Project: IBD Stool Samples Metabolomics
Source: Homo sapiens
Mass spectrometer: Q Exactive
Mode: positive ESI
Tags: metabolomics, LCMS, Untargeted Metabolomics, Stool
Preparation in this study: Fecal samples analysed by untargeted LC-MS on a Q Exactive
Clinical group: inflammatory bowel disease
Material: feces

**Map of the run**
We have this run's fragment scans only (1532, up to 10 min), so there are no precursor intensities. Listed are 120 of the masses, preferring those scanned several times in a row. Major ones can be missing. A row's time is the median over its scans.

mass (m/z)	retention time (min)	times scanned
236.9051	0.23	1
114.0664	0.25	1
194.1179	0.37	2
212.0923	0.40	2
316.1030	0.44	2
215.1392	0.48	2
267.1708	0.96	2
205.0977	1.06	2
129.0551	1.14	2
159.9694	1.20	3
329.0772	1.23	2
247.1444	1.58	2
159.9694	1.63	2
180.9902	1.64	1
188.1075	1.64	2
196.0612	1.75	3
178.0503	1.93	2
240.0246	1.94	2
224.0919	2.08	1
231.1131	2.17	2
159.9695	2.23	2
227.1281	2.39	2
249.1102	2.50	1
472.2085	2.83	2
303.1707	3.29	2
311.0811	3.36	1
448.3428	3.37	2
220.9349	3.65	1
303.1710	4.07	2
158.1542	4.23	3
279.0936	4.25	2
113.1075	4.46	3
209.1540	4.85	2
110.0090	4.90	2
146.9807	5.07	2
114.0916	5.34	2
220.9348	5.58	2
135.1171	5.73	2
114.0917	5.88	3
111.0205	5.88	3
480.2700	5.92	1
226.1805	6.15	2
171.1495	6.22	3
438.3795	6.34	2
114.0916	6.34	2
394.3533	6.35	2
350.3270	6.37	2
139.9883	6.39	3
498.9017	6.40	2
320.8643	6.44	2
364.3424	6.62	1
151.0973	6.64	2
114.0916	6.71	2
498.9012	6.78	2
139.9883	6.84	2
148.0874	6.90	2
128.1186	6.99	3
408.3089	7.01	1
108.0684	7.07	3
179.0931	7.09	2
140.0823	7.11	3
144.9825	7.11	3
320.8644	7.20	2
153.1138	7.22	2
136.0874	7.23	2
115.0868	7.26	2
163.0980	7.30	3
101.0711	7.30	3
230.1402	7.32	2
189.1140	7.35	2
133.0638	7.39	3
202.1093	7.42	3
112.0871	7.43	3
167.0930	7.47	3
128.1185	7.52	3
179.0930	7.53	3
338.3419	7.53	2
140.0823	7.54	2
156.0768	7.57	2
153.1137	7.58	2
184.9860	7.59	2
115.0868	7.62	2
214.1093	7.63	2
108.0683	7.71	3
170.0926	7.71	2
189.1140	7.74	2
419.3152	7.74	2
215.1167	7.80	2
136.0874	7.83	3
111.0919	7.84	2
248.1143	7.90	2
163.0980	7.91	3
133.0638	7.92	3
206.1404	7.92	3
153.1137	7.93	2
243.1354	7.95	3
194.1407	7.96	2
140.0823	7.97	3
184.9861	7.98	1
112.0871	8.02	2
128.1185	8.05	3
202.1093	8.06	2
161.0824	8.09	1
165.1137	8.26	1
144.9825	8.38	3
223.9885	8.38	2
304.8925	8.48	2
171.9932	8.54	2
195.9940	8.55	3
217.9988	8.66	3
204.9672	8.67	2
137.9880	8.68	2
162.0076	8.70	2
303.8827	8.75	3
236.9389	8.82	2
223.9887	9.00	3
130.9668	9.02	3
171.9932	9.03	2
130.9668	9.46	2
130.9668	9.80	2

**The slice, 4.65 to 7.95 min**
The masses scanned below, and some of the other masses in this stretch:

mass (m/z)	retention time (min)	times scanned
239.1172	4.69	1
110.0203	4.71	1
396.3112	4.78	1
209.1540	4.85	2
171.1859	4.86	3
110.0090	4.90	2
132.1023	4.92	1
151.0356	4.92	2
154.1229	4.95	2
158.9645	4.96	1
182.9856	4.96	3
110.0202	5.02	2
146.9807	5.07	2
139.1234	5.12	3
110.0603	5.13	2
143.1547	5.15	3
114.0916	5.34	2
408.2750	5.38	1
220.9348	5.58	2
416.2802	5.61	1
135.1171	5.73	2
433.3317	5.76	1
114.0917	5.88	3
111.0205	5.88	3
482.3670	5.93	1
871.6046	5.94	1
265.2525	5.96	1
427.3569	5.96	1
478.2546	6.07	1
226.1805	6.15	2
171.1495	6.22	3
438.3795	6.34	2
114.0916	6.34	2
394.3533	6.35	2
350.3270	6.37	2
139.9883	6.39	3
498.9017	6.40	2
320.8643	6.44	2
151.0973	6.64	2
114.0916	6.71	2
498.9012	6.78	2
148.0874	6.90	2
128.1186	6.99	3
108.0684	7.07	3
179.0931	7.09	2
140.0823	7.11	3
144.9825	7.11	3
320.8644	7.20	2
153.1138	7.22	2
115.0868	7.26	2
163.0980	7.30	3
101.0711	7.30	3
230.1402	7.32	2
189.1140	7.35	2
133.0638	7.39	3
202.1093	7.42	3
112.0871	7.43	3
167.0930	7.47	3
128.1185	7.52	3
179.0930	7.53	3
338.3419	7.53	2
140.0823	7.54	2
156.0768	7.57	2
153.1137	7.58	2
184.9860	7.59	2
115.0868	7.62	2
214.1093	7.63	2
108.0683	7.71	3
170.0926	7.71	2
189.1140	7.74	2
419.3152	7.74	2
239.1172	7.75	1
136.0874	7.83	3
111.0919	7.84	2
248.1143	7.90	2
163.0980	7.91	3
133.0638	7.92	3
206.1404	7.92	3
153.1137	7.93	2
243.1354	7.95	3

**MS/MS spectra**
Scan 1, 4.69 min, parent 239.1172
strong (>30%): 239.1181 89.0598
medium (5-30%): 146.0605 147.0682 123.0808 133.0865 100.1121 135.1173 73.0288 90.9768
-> Best ion formula, uncertain: C15H15N2O+. The call may need more than this one scan.

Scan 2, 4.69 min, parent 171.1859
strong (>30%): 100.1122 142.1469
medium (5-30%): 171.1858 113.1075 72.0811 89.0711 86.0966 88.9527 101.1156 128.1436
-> Ion C10H23N2+, likely [M+H]+ of C10H22N2; structure open. Confidence 0.89.
Peaks:
  72.0811 C4H10N+ (C6H13N lost)
  86.0966 C5H12N+ (C5H11N lost)
  100.1122 C6H14N+ (C4H9N lost)
  113.1075 C6H13N2+ (C4H10 lost)
  128.1436 C8H18N+ (C2H5N lost)
  171.1858 C10H23N2+ (precursor)
Structure candidates for C10H22N2 [M+H]+, most likely first:
  N,N,N',N'-tetraethylethene-1,2-diamine, CCN(C=CN(CC)CC)CC: 17%
  none of these: 83%

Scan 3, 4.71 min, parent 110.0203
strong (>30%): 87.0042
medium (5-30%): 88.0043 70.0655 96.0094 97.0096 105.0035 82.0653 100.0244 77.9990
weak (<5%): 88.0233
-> Likely inorganic or metal-containing ion. Confidence 0.91.

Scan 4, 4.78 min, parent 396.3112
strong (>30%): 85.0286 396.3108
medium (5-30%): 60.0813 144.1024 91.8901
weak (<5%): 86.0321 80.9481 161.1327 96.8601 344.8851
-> The ion is C23H42NO4+. Confidence 1.00. Likely class: Fatty Acyls.
Peaks:
  60.0813 C3H10N+
  85.0286 C4H5O2+
  144.1024 C7H14NO2+
  161.1327 C12H17+
  396.3108 C23H42NO4+ (precursor)

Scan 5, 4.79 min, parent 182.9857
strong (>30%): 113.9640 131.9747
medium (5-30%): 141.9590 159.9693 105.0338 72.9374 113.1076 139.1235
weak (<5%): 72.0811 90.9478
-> Likely inorganic or metal-containing ion. Confidence 0.80.

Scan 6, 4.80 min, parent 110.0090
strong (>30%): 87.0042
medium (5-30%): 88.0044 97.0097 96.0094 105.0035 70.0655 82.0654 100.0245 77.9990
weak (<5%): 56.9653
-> Reads as magnesium adduct ion (MgC3H4NO2+). Confidence 0.94.

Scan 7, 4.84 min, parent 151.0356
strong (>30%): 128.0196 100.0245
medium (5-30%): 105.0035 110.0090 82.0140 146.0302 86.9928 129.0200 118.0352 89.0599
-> Reads as magnesium adduct ion (MgC5H7N2O2+). Confidence 0.79.

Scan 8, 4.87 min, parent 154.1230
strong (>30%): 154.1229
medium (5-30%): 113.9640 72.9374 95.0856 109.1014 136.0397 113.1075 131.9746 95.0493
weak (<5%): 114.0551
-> Ion C9H16NO+, likely [M+H]+ of C9H15NO; structure open.

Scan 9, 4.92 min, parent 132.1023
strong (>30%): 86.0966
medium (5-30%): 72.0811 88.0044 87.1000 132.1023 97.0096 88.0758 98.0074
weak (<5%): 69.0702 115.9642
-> [M+H]+ of C6H13NO2; a weak lead is Leucine, CC(C)CC(N)C(=O)O or something close to it. Confidence 0.69. Likely class: Carboxylic acids and derivatives.
Peaks:
  69.0702 C5H9+ (CH5NO2 lost)
  72.0811 C4H10N+ (C2H4O2 lost)
  86.0966 C5H12N+ (CH2O2 lost)
  88.0758 C4H10NO+ (C2H4O lost)
  132.1023 C6H14NO2+ (precursor)

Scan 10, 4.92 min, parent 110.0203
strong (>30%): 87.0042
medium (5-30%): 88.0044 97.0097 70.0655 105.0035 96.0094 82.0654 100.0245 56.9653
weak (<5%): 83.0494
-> Likely inorganic or metal-containing ion. Confidence 0.91.

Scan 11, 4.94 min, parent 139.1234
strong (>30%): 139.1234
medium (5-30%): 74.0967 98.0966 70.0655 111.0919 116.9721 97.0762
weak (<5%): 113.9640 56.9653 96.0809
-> Best ion formula, uncertain: C8H15N2+. A better scan would help confirm this. Confidence 0.85.
Peaks:
  70.0655 C4H8N+ (C4H7N lost)
  74.0967 C4H12N+ (C4H3N lost)
  96.0809 C6H10N+ (C2H5N lost)
  97.0762 C5H9N2+ (C3H6 lost)
  98.0966 C6H12N+ (C2H3N lost)
  111.0919 C6H11N2+ (C2H4 lost)
  139.1234 C8H15N2+ (precursor)

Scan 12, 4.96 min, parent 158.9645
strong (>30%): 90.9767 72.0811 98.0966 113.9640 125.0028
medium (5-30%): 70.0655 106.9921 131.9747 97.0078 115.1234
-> Likely salt cluster ion. A better scan would help confirm this. Confidence 0.78.

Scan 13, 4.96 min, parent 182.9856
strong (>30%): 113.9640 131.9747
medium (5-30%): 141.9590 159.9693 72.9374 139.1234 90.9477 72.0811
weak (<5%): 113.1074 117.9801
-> Likely inorganic or metal-containing ion. Confidence 0.80.

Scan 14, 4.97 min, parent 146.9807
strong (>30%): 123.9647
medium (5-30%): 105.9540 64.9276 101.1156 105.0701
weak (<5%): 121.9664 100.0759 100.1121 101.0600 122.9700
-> Likely inorganic or metal-containing ion. Confidence 0.80.

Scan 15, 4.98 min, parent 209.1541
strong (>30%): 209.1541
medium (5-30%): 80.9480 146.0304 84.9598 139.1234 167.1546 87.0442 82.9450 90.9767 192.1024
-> Fragments with one fitting formula: 167.1546 C10H19N2+, 139.1234 C8H15N2+, 87.0442 C4H7O2+. No confident formula. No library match.

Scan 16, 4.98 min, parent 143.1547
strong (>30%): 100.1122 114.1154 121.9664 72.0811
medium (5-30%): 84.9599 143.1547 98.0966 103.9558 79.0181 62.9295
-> Ion C8H19N2+, likely [M+H]+ of C8H18N2; structure open. Confidence 0.81.
Peaks:
  72.0811 C4H10N+ (C4H9N lost)
  98.0966 C6H12N+ (C2H7N lost)
  100.1122 C6H14N+ (C2H5N lost)
  143.1547 C8H19N2+ (precursor)

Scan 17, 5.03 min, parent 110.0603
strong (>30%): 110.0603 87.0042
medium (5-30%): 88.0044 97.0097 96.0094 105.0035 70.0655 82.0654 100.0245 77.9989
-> Best ion formula, uncertain: C6H8NO+. The call may need more than this one scan. Much of the strong signal is not assigned to this ion.

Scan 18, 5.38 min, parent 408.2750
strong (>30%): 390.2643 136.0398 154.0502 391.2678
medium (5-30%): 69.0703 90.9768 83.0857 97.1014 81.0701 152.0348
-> The ion is C23H38NO5+. Confidence 1.00. Likely class: Benzene and substituted derivatives.
Peaks:
  69.0703 C5H9+
  81.0701 C6H9+
  83.0857 C6H11+
  97.1014 C7H13+
  136.0398 C7H6NO2+
  152.0348 C7H6NO3+
  154.0502 C7H8NO3+
  390.2643 C23H36NO4+ (H2O lost)

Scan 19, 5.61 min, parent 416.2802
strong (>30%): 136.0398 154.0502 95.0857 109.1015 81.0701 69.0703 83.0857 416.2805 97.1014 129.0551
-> The ion is C25H38NO4+. Confidence 0.99. Likely class: Benzene and substituted derivatives.
Peaks:
  69.0703 C5H9+
  81.0701 C6H9+
  83.0857 C6H11+
  95.0857 C7H11+
  97.1014 C7H13+
  109.1015 C8H13+
  129.0551 C6H9O3+
  136.0398 C7H6NO2+
  154.0502 C7H8NO3+
  416.2805 C25H38NO4+ (precursor)

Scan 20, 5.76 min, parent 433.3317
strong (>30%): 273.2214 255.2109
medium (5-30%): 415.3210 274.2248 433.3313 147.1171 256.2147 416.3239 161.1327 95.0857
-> The ion is C27H45O4+. Confidence 1.00.
Peaks:
  95.0857 C7H11+
  147.1171 C11H15+
  161.1327 C12H17+
  255.2109 C19H27+
  273.2214 C19H29O+
  415.3210 C27H43O3+ (H2O lost)
  433.3313 C27H45O4+ (precursor)

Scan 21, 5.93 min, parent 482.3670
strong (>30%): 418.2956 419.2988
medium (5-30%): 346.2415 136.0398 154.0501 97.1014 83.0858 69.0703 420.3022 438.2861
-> Fragments with one fitting formula: 154.0501 C7H8NO3+, 97.1014 C7H13+, 83.0858 C6H11+, 69.0703 C5H9+. No confident formula. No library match.

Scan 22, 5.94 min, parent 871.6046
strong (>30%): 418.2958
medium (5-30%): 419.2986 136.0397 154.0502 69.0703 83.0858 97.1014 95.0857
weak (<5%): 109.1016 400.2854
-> Best ion formula, uncertain: C50H83N2O10+. Another ion of the same compound would help confirm this. Confidence 0.79.
Peaks:
  69.0703 C5H9+
  83.0858 C6H11+
  95.0857 C7H11+
  97.1014 C7H13+
  109.1016 C8H13+
  136.0397 C7H6NO2+
  154.0502 C7H8NO3+
  400.2854 C25H38NO3+
  418.2958 C25H40NO4+

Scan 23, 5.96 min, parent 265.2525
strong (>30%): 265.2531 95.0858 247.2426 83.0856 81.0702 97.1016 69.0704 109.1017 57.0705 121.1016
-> The ion is C18H33O+. Confidence 1.00. Likely class: Fatty Acyls.
Peaks:
  57.0705 C4H9+
  69.0704 C5H9+
  81.0702 C6H9+
  83.0856 C6H11+
  95.0858 C7H11+
  97.1016 C7H13+
  109.1017 C8H13+
  121.1016 C9H13+
  247.2426 C18H31+ (H2O lost)
  265.2531 C18H33O+ (precursor)

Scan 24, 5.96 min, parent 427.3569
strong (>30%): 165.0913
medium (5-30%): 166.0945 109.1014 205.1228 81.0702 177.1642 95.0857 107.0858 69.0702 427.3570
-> Best ion formula, uncertain: C29H47O2+. Confidence 0.75.
Peaks:
  69.0702 C5H9+
  81.0702 C6H9+
  95.0857 C7H11+
  107.0858 C8H11+
  109.1014 C8H13+
  165.0913 C10H13O2+
  177.1642 C13H21+
  205.1228 C13H17O2+
  427.3570 C29H47O2+ (precursor)

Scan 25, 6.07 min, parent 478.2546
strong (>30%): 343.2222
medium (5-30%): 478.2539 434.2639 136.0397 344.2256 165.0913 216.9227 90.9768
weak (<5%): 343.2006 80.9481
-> Fragments with one fitting formula: 165.0913 C10H13O2+. Formula candidates: C26H41NO3PS+ 0.08. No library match.

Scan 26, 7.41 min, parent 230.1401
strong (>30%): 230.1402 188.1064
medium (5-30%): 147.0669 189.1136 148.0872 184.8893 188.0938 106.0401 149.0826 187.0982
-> The ion is C12H16N5+. Another ion of the same compound would help confirm this. Confidence 0.93.
Peaks:
  106.0401 C5H4N3+
  147.0669 C7H7N4+ (C5H9N lost)
  148.0872 C8H10N3+ (C4H6N2 lost)
  149.0826 C7H9N4+ (C5H7N lost)
  187.0982 C10H11N4+ (C2H5N lost)
  188.0938 C9H10N5+ (C3H6 lost)
  188.1064 C10H12N4+•
  189.1136 C10H13N4+ (C2H3N lost)
  230.1402 C12H16N5+ (precursor)

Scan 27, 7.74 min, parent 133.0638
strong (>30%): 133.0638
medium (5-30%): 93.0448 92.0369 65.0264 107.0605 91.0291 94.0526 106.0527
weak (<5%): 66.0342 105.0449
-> Mass differences fit HCN to 106.0527. Fragments with one fitting formula: 105.0449 C6H5N2+, 93.0448 C5H5N2+, 91.0291 C5H3N2+, 66.0342 C4H4N+. No confident formula. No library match.

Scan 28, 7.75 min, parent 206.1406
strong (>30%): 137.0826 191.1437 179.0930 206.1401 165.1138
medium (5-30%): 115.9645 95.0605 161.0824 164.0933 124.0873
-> Best ion formula, uncertain: C10H16N5+. Confidence 0.68.
Peaks:
  95.0605 C5H7N2+
  124.0873 C6H10N3+ (C4H6N2 lost)
  137.0826 C6H9N4+ (C4H7N lost)
  161.0824 C8H9N4+ (C2H7N lost)
  164.0933 C7H10N5+ (C3H6 lost)
  165.1138 C8H13N4+ (C2H3N lost)
  206.1401 C10H16N5+ (precursor)

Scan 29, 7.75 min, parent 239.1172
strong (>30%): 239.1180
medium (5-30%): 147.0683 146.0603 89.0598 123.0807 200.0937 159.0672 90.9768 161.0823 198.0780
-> Best ion formula, uncertain: C15H15N2O+. The call may need more than this one scan.

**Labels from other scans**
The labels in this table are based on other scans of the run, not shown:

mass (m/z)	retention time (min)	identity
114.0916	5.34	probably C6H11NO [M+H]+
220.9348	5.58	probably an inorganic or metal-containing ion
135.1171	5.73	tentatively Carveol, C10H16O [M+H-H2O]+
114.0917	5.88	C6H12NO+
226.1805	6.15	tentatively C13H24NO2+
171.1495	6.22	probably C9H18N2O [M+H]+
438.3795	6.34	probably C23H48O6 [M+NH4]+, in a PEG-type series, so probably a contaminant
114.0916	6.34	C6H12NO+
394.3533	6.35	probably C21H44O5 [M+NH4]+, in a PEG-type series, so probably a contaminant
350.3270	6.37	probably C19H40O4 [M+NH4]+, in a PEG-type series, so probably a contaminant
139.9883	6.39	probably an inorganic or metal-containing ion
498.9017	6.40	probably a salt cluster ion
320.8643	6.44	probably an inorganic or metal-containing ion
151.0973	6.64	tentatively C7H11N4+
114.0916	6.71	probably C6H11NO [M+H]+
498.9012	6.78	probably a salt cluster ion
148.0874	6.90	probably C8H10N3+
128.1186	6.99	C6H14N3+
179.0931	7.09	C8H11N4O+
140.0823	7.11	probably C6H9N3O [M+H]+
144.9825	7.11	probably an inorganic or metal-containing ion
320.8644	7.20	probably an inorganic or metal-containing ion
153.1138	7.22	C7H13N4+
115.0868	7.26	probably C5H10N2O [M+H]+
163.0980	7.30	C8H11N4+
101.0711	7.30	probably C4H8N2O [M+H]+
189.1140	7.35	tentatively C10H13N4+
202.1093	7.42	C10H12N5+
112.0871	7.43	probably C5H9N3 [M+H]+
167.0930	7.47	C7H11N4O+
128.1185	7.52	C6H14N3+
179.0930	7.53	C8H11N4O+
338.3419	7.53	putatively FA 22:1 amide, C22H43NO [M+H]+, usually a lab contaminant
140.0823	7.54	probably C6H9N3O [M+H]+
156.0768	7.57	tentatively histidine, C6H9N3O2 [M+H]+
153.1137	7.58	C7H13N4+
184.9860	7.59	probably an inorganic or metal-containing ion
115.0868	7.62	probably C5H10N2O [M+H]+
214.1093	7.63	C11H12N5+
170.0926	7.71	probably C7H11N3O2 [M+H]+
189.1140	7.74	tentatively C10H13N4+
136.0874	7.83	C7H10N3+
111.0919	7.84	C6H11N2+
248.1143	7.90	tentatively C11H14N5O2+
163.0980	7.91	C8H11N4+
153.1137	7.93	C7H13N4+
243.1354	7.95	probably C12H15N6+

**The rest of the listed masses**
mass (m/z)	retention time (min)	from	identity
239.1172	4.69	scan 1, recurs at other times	tentatively C15H15N2O+ (perhaps background, or a peak's tail)
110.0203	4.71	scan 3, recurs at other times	probably an inorganic or metal-containing ion (perhaps background, or a peak's tail)
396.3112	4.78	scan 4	C23H42NO4+
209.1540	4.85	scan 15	unlabelled
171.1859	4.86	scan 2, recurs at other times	probably C10H22N2 [M+H]+ (perhaps background, or a peak's tail)
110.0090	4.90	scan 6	probably a magnesium adduct ion
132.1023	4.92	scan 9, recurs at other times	tentatively Leucine or an isomer, C6H13NO2 [M+H]+ (perhaps background, or a peak's tail)
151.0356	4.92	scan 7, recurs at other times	probably a magnesium adduct ion (perhaps background, or a peak's tail)
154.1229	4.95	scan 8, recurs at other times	probably C9H15NO [M+H]+ (perhaps background, or a peak's tail)
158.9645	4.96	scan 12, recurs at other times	probably a salt cluster ion (perhaps background, or a peak's tail)
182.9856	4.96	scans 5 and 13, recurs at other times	probably an inorganic or metal-containing ion (perhaps background, or a peak's tail)
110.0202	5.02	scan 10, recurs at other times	probably an inorganic or metal-containing ion (perhaps background, or a peak's tail)
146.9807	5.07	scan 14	probably an inorganic or metal-containing ion
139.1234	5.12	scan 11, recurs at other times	tentatively C8H15N2+ (perhaps background, or a peak's tail)
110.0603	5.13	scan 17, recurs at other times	tentatively C6H8NO+ (the spectrum may be mixed) (perhaps background, or a peak's tail)
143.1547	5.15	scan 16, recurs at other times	probably C8H18N2 [M+H]+ (perhaps background, or a peak's tail)
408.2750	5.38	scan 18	C23H38NO5+
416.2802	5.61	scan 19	C25H38NO4+
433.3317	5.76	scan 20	C27H45O4+
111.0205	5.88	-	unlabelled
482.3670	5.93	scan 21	unlabelled
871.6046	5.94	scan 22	tentatively C50H83N2O10+
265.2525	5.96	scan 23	C18H33O+
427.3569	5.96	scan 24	tentatively C29H47O2+
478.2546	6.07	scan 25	unlabelled
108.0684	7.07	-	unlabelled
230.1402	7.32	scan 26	probably C12H16N5+
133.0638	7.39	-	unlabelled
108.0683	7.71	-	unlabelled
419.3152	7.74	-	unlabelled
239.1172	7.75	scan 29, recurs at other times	tentatively C15H15N2O+ (perhaps background, or a peak's tail)
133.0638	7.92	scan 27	unlabelled
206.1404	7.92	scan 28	tentatively C10H16N5+